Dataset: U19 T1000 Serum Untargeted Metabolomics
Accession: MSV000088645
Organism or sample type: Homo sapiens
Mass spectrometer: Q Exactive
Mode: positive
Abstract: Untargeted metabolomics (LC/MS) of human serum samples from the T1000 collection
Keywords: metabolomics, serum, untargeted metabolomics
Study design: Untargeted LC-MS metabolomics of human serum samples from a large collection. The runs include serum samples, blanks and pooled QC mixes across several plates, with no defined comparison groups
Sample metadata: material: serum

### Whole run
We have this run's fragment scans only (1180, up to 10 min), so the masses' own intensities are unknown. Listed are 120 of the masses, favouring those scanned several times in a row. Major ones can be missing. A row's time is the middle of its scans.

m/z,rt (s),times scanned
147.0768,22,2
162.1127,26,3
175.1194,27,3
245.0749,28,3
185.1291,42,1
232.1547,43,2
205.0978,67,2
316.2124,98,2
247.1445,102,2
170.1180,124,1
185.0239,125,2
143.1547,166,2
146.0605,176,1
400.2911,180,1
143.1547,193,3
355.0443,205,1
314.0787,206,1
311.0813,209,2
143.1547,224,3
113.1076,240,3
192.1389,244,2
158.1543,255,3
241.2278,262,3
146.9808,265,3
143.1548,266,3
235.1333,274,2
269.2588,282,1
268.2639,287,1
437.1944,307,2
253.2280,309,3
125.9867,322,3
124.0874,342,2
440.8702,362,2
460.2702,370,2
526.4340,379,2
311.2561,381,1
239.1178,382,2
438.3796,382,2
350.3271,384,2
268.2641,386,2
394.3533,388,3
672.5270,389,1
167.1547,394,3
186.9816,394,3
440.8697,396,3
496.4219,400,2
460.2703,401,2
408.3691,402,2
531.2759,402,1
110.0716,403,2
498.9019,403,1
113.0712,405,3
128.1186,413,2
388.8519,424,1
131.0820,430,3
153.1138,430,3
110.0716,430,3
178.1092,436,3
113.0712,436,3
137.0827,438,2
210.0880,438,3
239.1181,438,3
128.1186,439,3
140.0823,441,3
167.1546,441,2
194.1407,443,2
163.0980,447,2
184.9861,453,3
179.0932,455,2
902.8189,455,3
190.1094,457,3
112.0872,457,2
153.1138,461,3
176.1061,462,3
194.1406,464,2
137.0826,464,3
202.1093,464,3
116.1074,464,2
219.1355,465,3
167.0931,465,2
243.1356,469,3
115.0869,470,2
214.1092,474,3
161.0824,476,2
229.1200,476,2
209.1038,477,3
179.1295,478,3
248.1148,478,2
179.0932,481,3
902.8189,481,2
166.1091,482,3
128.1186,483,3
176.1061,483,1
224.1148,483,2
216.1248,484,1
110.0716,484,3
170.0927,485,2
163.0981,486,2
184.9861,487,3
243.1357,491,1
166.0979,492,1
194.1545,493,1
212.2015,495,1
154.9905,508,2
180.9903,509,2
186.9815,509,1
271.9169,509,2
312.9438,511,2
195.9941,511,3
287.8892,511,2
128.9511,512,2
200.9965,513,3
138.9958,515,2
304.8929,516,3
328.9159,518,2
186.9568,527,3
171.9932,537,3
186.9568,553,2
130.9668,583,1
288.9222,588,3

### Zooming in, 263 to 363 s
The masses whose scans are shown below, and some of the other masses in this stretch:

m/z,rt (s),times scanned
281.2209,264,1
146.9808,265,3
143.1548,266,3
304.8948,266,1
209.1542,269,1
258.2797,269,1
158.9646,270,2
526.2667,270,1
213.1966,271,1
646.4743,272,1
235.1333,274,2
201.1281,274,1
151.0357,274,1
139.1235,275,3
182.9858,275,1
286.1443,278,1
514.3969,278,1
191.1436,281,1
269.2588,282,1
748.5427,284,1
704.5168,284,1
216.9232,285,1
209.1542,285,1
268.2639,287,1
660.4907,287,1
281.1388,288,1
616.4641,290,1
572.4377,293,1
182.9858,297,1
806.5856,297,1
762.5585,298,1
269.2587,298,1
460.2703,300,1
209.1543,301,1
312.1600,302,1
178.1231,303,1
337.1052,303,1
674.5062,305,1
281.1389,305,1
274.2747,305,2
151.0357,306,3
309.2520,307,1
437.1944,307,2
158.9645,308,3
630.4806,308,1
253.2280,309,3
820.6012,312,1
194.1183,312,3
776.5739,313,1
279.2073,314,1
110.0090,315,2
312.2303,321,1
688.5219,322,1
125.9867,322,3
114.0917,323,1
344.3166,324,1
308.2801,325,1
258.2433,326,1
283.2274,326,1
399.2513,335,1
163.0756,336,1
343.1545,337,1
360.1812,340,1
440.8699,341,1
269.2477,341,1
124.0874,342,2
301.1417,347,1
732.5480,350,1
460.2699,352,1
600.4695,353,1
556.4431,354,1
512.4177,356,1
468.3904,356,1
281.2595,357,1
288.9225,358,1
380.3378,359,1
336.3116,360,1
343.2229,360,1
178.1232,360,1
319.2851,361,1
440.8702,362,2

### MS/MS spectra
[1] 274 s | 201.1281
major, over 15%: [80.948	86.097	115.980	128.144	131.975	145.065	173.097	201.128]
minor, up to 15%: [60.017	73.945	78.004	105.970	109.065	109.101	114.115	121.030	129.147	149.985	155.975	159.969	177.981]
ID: Losses from the precursor: C2H4 to 173.097, C4H8 to 145.065. Low-mass fragments fit 128.144 C8H18N+, 109.101 C8H13+, 109.065 C7H9O+. No confident formula. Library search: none.

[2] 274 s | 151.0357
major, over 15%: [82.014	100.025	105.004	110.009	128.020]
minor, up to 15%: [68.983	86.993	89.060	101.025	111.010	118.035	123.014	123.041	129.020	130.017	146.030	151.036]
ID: Reads as magnesium adduct ion (MgC5H7N2O2+). Estimated probability 0.79.

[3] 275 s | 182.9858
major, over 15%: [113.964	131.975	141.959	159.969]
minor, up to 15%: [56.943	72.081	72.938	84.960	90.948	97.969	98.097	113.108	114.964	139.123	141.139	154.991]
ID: Likely inorganic or metal-containing ion. Estimated probability 0.80.

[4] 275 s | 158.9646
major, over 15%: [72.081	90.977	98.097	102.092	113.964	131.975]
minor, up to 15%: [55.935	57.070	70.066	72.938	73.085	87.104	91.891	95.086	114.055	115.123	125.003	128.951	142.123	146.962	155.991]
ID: Likely salt cluster ion. This scan alone may not settle the call. Estimated probability 0.78.

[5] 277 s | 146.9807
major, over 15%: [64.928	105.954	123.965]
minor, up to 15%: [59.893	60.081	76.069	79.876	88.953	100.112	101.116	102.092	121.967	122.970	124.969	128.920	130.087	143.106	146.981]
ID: Likely inorganic or metal-containing ion. Estimated probability 0.80.

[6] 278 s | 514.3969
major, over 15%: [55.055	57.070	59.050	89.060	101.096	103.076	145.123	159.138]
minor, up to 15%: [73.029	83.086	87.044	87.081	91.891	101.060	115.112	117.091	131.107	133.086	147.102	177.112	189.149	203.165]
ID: Best ion formula, uncertain: C25H56NO9+. Estimated probability 0.58.
Peak formulas, by exact mass: 55.055 = C4H7+ | 57.070 = C4H9+ | 59.050 = C3H7O+ | 83.086 = C6H11+ | 87.044 = C4H7O2+ | 87.081 = C5H11O+ | 89.060 = C4H9O2+ | 101.060 = C5H9O2+ | 101.096 = C6H13O+ | 103.076 = C5H11O2+ | 115.112 = C7H15O+ | 117.091 = C6H13O2+ | 131.107 = C7H15O2+ | 133.086 = C6H13O3+ | 145.123 = C8H17O2+ | 159.138 = C9H19O2+ | 177.112 = C8H17O4+ | 189.149 = C10H21O3+ | 203.165 = C11H23O3+

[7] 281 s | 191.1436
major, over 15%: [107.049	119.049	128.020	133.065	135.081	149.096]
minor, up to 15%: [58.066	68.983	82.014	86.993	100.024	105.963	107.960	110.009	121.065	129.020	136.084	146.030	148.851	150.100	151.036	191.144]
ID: Best ion formula, uncertain: C13H19O+. This spectrum alone may not be enough to confirm it. Estimated probability 0.84.
Peak formulas, by exact mass: 107.049 = C7H7O+ (C6H12 lost) | 119.049 = C8H7O+ (C5H12 lost) | 121.065 = C8H9O+ (C5H10 lost) | 133.065 = C9H9O+ (C4H10 lost) | 135.081 = C9H11O+ (C4H8 lost) | 149.096 = C10H13O+ (C3H6 lost) | 191.144 = C13H19O+ (precursor)

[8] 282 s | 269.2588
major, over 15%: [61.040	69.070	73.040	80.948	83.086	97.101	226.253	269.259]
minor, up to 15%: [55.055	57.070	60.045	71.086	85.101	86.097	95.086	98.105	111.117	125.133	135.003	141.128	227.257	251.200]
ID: Likely formula C16H32N2O ([M+H]+, ion C16H33N2O+). Estimated probability 0.79.
Peak formulas, by exact mass: 55.055 = C4H7+ | 57.070 = C4H9+ | 60.045 = C2H6NO+ | 69.070 = C5H9+ | 71.086 = C5H11+ (C11H22N2O lost) | 73.040 = C2H5N2O+ (C14H28 lost) | 83.086 = C6H11+ (C10H22N2O lost) | 85.101 = C6H13+ (C10H20N2O lost) | 86.097 = C5H12N+ (C11H21NO lost) | 95.086 = C7H11+ (C9H22N2O lost) | 97.101 = C7H13+ (C9H20N2O lost) | 111.117 = C8H15+ (C8H18N2O lost) | 125.133 = C9H17+ (C7H16N2O lost) | 141.128 = C9H17O+ (C7H16N2 lost) | 226.253 = C15H32N+ (HNCO lost) | 269.259 = C16H33N2O+ (precursor)

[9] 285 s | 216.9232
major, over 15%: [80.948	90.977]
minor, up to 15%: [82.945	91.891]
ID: Reads as salt cluster ion (C2O2ClF3Na3+). Estimated probability 0.97.

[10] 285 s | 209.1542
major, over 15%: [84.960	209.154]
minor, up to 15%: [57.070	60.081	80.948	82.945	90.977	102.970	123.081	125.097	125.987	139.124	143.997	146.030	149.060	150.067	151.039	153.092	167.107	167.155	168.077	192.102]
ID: Best ion formula, uncertain: C13H21O2+. This spectrum alone may not be enough to confirm it.

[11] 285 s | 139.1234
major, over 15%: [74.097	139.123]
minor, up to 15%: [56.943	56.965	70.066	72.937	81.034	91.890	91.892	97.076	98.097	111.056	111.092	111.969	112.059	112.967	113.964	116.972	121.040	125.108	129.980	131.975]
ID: Best ion formula, uncertain: C8H15N2+. Possibly formed in the source.

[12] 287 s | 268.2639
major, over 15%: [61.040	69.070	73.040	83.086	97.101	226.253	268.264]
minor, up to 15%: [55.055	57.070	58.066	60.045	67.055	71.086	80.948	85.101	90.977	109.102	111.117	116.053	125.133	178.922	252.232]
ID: Best ion formula, uncertain: C17H34NO+. This ion alone may not settle the call.

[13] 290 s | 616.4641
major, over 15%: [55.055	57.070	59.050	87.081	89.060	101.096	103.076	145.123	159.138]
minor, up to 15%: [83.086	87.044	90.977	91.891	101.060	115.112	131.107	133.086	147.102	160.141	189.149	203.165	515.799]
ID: [M+NH4]+ of C30H62O11; a weak lead is CCCCCCCCCCOCCOCCOCCOCCOCCOCCOCCOCCOCCOCCO or something close to it. Estimated probability 0.51. Class: Organooxygen compounds.
Peak formulas, by exact mass: 55.055 = C4H7+ | 57.070 = C4H9+ | 59.050 = C3H7O+ | 83.086 = C6H11+ | 87.044 = C4H7O2+ | 87.081 = C5H11O+ | 89.060 = C4H9O2+ | 101.060 = C5H9O2+ | 101.096 = C6H13O+ | 103.076 = C5H11O2+ | 115.112 = C7H15O+ | 131.107 = C7H15O2+ | 133.086 = C6H13O3+ | 145.123 = C8H17O2+ | 147.102 = C7H15O3+ | 159.138 = C9H19O2+ | 189.149 = C10H21O3+ | 203.165 = C11H23O3+

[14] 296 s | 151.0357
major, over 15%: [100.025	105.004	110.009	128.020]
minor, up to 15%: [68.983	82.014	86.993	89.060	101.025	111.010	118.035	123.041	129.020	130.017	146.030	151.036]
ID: Reads as magnesium adduct ion (MgC5H7N2O2+). Estimated probability 0.79.

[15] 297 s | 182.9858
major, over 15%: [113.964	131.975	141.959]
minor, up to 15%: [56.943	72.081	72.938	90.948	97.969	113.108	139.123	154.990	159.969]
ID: Likely inorganic or metal-containing ion. Estimated probability 0.80.

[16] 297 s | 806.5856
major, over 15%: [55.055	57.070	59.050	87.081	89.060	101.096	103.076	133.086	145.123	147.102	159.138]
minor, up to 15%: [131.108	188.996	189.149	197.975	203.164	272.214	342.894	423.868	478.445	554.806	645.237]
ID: Likely formula C39H80O15 ([M+NH4]+, ion C39H84NO15+). Estimated probability 0.78. Class: Organooxygen compounds.
Peak formulas, by exact mass: 55.055 = C4H7+ | 57.070 = C4H9+ | 59.050 = C3H7O+ | 87.081 = C5H11O+ | 89.060 = C4H9O2+ | 101.096 = C6H13O+ | 103.076 = C5H11O2+ | 131.108 = C7H15O2+ | 133.086 = C6H13O3+ | 145.123 = C8H17O2+ | 147.102 = C7H15O3+ | 159.138 = C9H19O2+ | 189.149 = C10H21O3+ | 203.164 = C11H23O3+ | 272.214 = C19H28O+•

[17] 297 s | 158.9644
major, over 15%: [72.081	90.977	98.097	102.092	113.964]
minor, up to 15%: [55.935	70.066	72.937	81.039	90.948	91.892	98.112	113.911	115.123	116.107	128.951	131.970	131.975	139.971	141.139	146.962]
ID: Likely salt cluster ion. This scan alone may not settle the call. Estimated probability 0.78.

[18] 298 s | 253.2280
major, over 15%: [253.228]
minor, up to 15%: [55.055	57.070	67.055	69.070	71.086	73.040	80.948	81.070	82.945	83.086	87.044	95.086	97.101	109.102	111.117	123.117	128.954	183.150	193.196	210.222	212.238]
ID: Best ion formula, uncertain: C15H29N2O+. Estimated probability 0.80.
Peak formulas, by exact mass: 55.055 = C4H7+ (C11H22N2O lost) | 57.070 = C4H9+ (C11H20N2O lost) | 67.055 = C5H7+ (C10H22N2O lost) | 69.070 = C5H9+ (C10H20N2O lost) | 71.086 = C5H11+ (C10H18N2O lost) | 73.040 = C2H5N2O+ (C13H24 lost) | 81.070 = C6H9+ (C9H20N2O lost) | 83.086 = C6H11+ (C9H18N2O lost) | 95.086 = C7H11+ (C8H18N2O lost) | 97.101 = C7H13+ (C8H16N2O lost) | 109.102 = C8H13+ (C7H16N2O lost) | 111.117 = C8H15+ (C7H14N2O lost) | 123.117 = C9H15+ (C6H14N2O lost) | 183.150 = C10H19N2O+ (C5H10 lost) | 193.196 = C14H25+ (CH4N2O lost) | 210.222 = C14H28N+ (HNCO lost) | 253.228 = C15H29N2O+ (precursor)

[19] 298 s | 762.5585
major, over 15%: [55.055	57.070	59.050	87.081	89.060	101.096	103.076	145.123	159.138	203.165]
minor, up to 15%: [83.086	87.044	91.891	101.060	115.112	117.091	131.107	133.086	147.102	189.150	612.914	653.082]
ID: Best ion formula, uncertain: C37H80NO14+. Estimated probability 0.84. Class: Organooxygen compounds.
Peak formulas, by exact mass: 55.055 = C4H7+ | 57.070 = C4H9+ | 59.050 = C3H7O+ | 83.086 = C6H11+ | 87.044 = C4H7O2+ | 87.081 = C5H11O+ | 89.060 = C4H9O2+ | 101.060 = C5H9O2+ | 101.096 = C6H13O+ | 103.076 = C5H11O2+ | 115.112 = C7H15O+ | 117.091 = C6H13O2+ | 131.107 = C7H15O2+ | 133.086 = C6H13O3+ | 145.123 = C8H17O2+ | 147.102 = C7H15O3+ | 159.138 = C9H19O2+ | 189.150 = C10H21O3+ | 203.165 = C11H23O3+

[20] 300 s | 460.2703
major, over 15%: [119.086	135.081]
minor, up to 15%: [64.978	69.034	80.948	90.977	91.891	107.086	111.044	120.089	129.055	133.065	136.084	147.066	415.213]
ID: Best ion formula, uncertain: C26H38NO6+. This scan alone may not settle the call. Estimated probability 0.88.
Peak formulas, by exact mass: 107.086 = C8H11+ | 119.086 = C9H11+ | 135.081 = C9H11O+

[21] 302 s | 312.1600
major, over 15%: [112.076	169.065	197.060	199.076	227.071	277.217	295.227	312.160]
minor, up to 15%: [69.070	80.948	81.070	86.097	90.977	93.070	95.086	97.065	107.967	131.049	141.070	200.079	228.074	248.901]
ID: [M+H]+ of C19H21NO3; best candidate, uncertain: Piperettine, O=C(C=CC=CC=Cc1ccc2c(c1)OCO2)N1CCCCC1. Estimated probability 0.55. Class: Benzodioxoles.
Structure candidates for C19H21NO3 [M+H]+, most likely first: Piperettine, O=C(C=CC=CC=Cc1ccc2c(c1)OCO2)N1CCCCC1: 0.55 | something else: 0.45
Peak formulas, by exact mass: 69.070 = C5H9+ | 81.070 = C6H9+ | 86.097 = C5H12N+ | 93.070 = C7H9+ | 95.086 = C7H11+ | 97.065 = C6H9O+ | 112.076 = C6H10NO+ | 131.049 = C9H7O+ (C10H15NO2 lost) | 141.070 = C11H9+ (C8H13NO3 lost) | 169.065 = C12H9O+ (C7H13NO2 lost) | 197.060 = C13H9O2+ (C6H13NO lost) | 199.076 = C13H11O2+ (C6H11NO lost) | 227.071 = C14H11O3+ (C5H11N lost) | 312.160 = C19H22NO3+ (precursor)

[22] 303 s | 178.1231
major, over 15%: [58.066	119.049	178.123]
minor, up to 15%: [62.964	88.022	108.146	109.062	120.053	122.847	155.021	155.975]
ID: Ion formula C11H16NO+; adduct and structure open. This scan alone may not settle the call. Estimated probability 0.98.
Structure candidates for C11H16NO [M]+, most likely first: trimethyl(phenacyl)azanium, C[N+](C)(C)CC(=O)c1ccccc1: 0.22 | (2-formylphenyl)methyl-trimethylazanium, C[N+](C)(C)Cc1ccccc1C=O: 0.10 | trimethyl-(4-methylbenzoyl)azanium, Cc1ccc(C(=O)[N+](C)(C)C)cc1: 0.04 | something else: 0.64
Peak formulas, by exact mass: 58.066 = C3H8N+ (C8H8O lost) | 119.049 = C8H7O+ (C3H9N lost) | 178.123 = C11H16NO+ (precursor)

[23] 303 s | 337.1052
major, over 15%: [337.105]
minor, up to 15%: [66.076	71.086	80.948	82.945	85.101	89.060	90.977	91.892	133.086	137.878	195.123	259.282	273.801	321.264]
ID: Best ion formula, uncertain: C18H18NaO5+. This ion alone may not settle the call.

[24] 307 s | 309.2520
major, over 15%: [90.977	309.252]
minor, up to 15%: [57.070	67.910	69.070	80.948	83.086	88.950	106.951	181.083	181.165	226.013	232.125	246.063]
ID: Best ion formula, uncertain: C16H34N2NaO2+. This ion alone may not settle the call.

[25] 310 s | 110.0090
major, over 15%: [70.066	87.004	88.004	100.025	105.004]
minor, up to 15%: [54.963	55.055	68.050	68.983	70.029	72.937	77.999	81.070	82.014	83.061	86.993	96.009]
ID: Reads as magnesium adduct ion (MgC3H4NO2+). Estimated probability 0.78.

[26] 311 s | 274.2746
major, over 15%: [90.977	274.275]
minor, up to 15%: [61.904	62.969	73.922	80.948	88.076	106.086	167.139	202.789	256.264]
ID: Ion formula C16H36NO2+; adduct and structure open. This scan alone may not settle the call.

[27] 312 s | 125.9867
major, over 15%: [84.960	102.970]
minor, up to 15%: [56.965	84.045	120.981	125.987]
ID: Reads as calcium adduct ion (CaC3H4NO2+). Estimated probability 0.65.

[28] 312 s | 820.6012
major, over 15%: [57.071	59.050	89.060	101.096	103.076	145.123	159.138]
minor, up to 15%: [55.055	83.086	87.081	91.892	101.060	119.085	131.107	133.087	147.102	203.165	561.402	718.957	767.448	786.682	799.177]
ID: Best ion formula, uncertain: C40H86NO15+. Estimated probability 0.58.
Peak formulas, by exact mass: 55.055 = C4H7+ | 57.071 = C4H9+ | 59.050 = C3H7O+ | 83.086 = C6H11+ | 87.081 = C5H11O+ | 89.060 = C4H9O2+ | 101.060 = C5H9O2+ | 101.096 = C6H13O+ | 103.076 = C5H11O2+ | 119.085 = C9H11+ | 131.107 = C7H15O2+ | 133.087 = C6H13O3+ | 145.123 = C8H17O2+ | 147.102 = C7H15O3+ | 159.138 = C9H19O2+ | 203.165 = C11H23O3+

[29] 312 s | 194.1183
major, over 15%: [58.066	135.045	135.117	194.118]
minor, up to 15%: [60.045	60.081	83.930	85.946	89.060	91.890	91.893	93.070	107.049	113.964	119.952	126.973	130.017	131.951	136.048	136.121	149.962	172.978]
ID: Best ion formula, uncertain: C11H16NO2+. Estimated probability 0.80.
Peak formulas, by exact mass: 58.066 = C3H8N+ (C8H8O2 lost) | 60.045 = C2H6NO+ (C9H10O lost) | 60.081 = C3H10N+ (C8H6O2 lost) | 93.070 = C7H9+ (C4H7NO2 lost) | 107.049 = C7H7O+ (C4H9NO lost) | 135.045 = C8H7O2+ (C3H9N lost) | 135.117 = C10H15+ (CHNO2 lost) | 194.118 = C11H16NO2+ (precursor)

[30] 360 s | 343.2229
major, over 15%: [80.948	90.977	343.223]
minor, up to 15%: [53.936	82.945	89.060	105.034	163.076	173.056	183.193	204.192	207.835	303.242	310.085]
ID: Low-mass fragments fit 173.056 C6H9N2O4+, 89.060 C4H9O2+. No confident formula. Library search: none.

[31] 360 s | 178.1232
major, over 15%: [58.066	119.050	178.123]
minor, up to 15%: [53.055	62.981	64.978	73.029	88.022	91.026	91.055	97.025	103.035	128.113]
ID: Ion formula C11H16NO+; adduct and structure open. This scan alone may not settle the call. Estimated probability 0.97.
Structure candidates for C11H16NO [M]+, most likely first: trimethyl(phenacyl)azanium, C[N+](C)(C)CC(=O)c1ccccc1: 0.23 | (2-formylphenyl)methyl-trimethylazanium, C[N+](C)(C)Cc1ccccc1C=O: 0.18 | (3-formylphenyl)methyl-trimethylazanium, C[N+](C)(C)Cc1cccc(C=O)c1: 0.12 | [(E)-2-(4-hydroxyphenyl)ethenyl]-trimethylazanium, C[N+](C)(C)C=Cc1ccc(O)cc1: 0.11 | (4-formylphenyl)methyl-trimethylazanium, C[N+](C)(C)Cc1ccc(C=O)cc1: 0.04 | something else: 0.32
Peak formulas, by exact mass: 58.066 = C3H8N+ (C8H8O lost) | 91.055 = C7H7+ (C4H9NO lost) | 119.050 = C8H7O+ (C3H9N lost) | 178.123 = C11H16NO+ (precursor)

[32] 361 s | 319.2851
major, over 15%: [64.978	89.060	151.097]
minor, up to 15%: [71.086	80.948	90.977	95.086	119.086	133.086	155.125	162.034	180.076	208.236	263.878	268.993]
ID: Likely Triethylene Glycol Monododecyl Ether, CCCCCCCCCCCCOCCOCCOCCO or a close isomer (C18H38O4, [M+H]+). Estimated probability 0.77. Class: Organooxygen compounds.
Peak formulas, by exact mass: 71.086 = C5H11+ | 95.086 = C7H11+ | 119.086 = C9H11+ | 151.097 = C6H15O4+ (C12H24 lost)

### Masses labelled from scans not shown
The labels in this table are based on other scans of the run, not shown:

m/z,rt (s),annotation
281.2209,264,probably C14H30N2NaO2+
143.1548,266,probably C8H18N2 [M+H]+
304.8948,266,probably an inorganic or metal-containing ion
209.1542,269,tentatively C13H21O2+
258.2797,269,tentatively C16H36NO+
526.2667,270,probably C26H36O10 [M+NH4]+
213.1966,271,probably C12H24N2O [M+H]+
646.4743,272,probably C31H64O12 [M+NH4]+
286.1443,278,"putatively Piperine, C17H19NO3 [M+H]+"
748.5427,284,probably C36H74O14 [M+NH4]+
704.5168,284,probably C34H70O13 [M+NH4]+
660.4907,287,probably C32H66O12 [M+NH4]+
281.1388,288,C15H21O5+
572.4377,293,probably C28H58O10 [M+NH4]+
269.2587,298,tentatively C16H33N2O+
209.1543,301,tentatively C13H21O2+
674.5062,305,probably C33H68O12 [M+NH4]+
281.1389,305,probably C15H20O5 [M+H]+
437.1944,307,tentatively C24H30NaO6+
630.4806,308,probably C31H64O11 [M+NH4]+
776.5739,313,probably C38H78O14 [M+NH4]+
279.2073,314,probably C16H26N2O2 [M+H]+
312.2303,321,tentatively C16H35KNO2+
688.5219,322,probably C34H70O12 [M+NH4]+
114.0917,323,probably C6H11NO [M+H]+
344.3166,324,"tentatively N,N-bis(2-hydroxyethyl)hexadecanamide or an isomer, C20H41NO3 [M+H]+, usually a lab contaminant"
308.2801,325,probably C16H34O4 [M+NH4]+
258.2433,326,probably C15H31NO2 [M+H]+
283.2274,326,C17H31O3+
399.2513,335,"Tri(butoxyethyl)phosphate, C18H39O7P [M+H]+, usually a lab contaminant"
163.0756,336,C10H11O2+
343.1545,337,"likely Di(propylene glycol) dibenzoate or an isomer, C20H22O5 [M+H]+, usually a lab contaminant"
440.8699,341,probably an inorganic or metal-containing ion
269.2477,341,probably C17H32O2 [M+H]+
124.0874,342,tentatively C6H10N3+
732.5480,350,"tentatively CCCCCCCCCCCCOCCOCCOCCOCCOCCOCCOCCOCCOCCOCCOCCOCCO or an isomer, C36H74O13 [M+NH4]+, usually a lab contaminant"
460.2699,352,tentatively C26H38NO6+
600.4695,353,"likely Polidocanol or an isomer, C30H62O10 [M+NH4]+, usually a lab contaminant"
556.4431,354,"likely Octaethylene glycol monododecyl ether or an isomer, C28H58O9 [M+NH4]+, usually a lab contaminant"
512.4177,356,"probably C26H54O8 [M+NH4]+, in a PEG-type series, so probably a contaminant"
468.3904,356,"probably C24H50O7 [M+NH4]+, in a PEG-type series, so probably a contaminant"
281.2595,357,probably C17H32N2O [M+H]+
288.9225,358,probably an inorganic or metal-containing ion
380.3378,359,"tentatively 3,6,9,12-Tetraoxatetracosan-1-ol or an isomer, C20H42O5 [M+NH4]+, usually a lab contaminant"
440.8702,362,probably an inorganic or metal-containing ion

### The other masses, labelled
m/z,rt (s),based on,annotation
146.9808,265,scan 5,probably an inorganic or metal-containing ion
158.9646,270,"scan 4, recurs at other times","probably a salt cluster ion (perhaps background, or a peak's tail)"
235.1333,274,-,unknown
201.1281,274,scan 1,unknown
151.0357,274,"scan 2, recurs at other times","probably a magnesium adduct ion (perhaps background, or a peak's tail)"
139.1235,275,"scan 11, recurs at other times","tentatively C8H15N2+ (perhaps background, or a peak's tail)"
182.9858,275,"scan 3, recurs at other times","probably an inorganic or metal-containing ion (perhaps background, or a peak's tail)"
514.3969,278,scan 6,tentatively C25H56NO9+
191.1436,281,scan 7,tentatively C13H19O+
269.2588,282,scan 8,probably C16H32N2O [M+H]+
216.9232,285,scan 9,probably a salt cluster ion
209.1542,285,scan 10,tentatively C13H21O2+
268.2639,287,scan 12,tentatively C17H34NO+
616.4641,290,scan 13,"tentatively CCCCCCCCCCOCCOCCOCCOCCOCCOCCOCCOCCOCCOCCO or an isomer, C30H62O11 [M+NH4]+, usually a lab contaminant"
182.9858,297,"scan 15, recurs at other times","probably an inorganic or metal-containing ion (perhaps background, or a peak's tail)"
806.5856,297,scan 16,probably C39H80O15 [M+NH4]+
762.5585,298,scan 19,tentatively C37H80NO14+
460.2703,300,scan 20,tentatively C26H38NO6+
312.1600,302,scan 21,"tentatively Piperettine, C19H21NO3 [M+H]+"
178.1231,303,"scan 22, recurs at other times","probably C11H16NO+ (perhaps background, or a peak's tail)"
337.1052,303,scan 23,tentatively C18H18NaO5+
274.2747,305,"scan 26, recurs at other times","probably C16H36NO2+ (perhaps background, or a peak's tail)"
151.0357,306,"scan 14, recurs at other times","probably a magnesium adduct ion (perhaps background, or a peak's tail)"
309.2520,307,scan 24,tentatively C16H34N2NaO2+
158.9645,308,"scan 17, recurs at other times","probably a salt cluster ion (perhaps background, or a peak's tail)"
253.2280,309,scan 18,tentatively C15H29N2O+
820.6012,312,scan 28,tentatively C40H86NO15+
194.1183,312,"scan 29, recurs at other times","tentatively C11H16NO2+ (perhaps background, or a peak's tail)"
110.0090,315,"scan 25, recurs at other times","probably a magnesium adduct ion (perhaps background, or a peak's tail)"
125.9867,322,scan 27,probably a calcium adduct ion
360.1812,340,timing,"probably [M+NH4]+ of the molecule that gives 343.1545 (likely Di(propylene glycol) dibenzoate or an isomer), usually a lab contaminant"
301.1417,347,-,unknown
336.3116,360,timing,"probably [M+NH4]+ of the molecule that gives 319.2851 (likely Triethylene Glycol Monododecyl Ether or an isomer), usually a lab contaminant"
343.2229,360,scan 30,unknown
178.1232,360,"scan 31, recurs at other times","probably C11H16NO+ (perhaps background, or a peak's tail)"
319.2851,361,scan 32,"likely Triethylene Glycol Monododecyl Ether or an isomer, C18H38O4 [M+H]+, usually a lab contaminant"

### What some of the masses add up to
- At 337 s, 2 masses probably come from one molecule, likely Di(propylene glycol) dibenzoate or an isomer (C20H22O5), usually a lab contaminant: 343.1545 [M+H]+ and 360.1812 [M+NH4]+.
- At 361 s, 2 masses probably come from one molecule, likely Triethylene Glycol Monododecyl Ether or an isomer (C18H38O4), usually a lab contaminant: 319.2851 [M+H]+ and 336.3116 [M+NH4]+.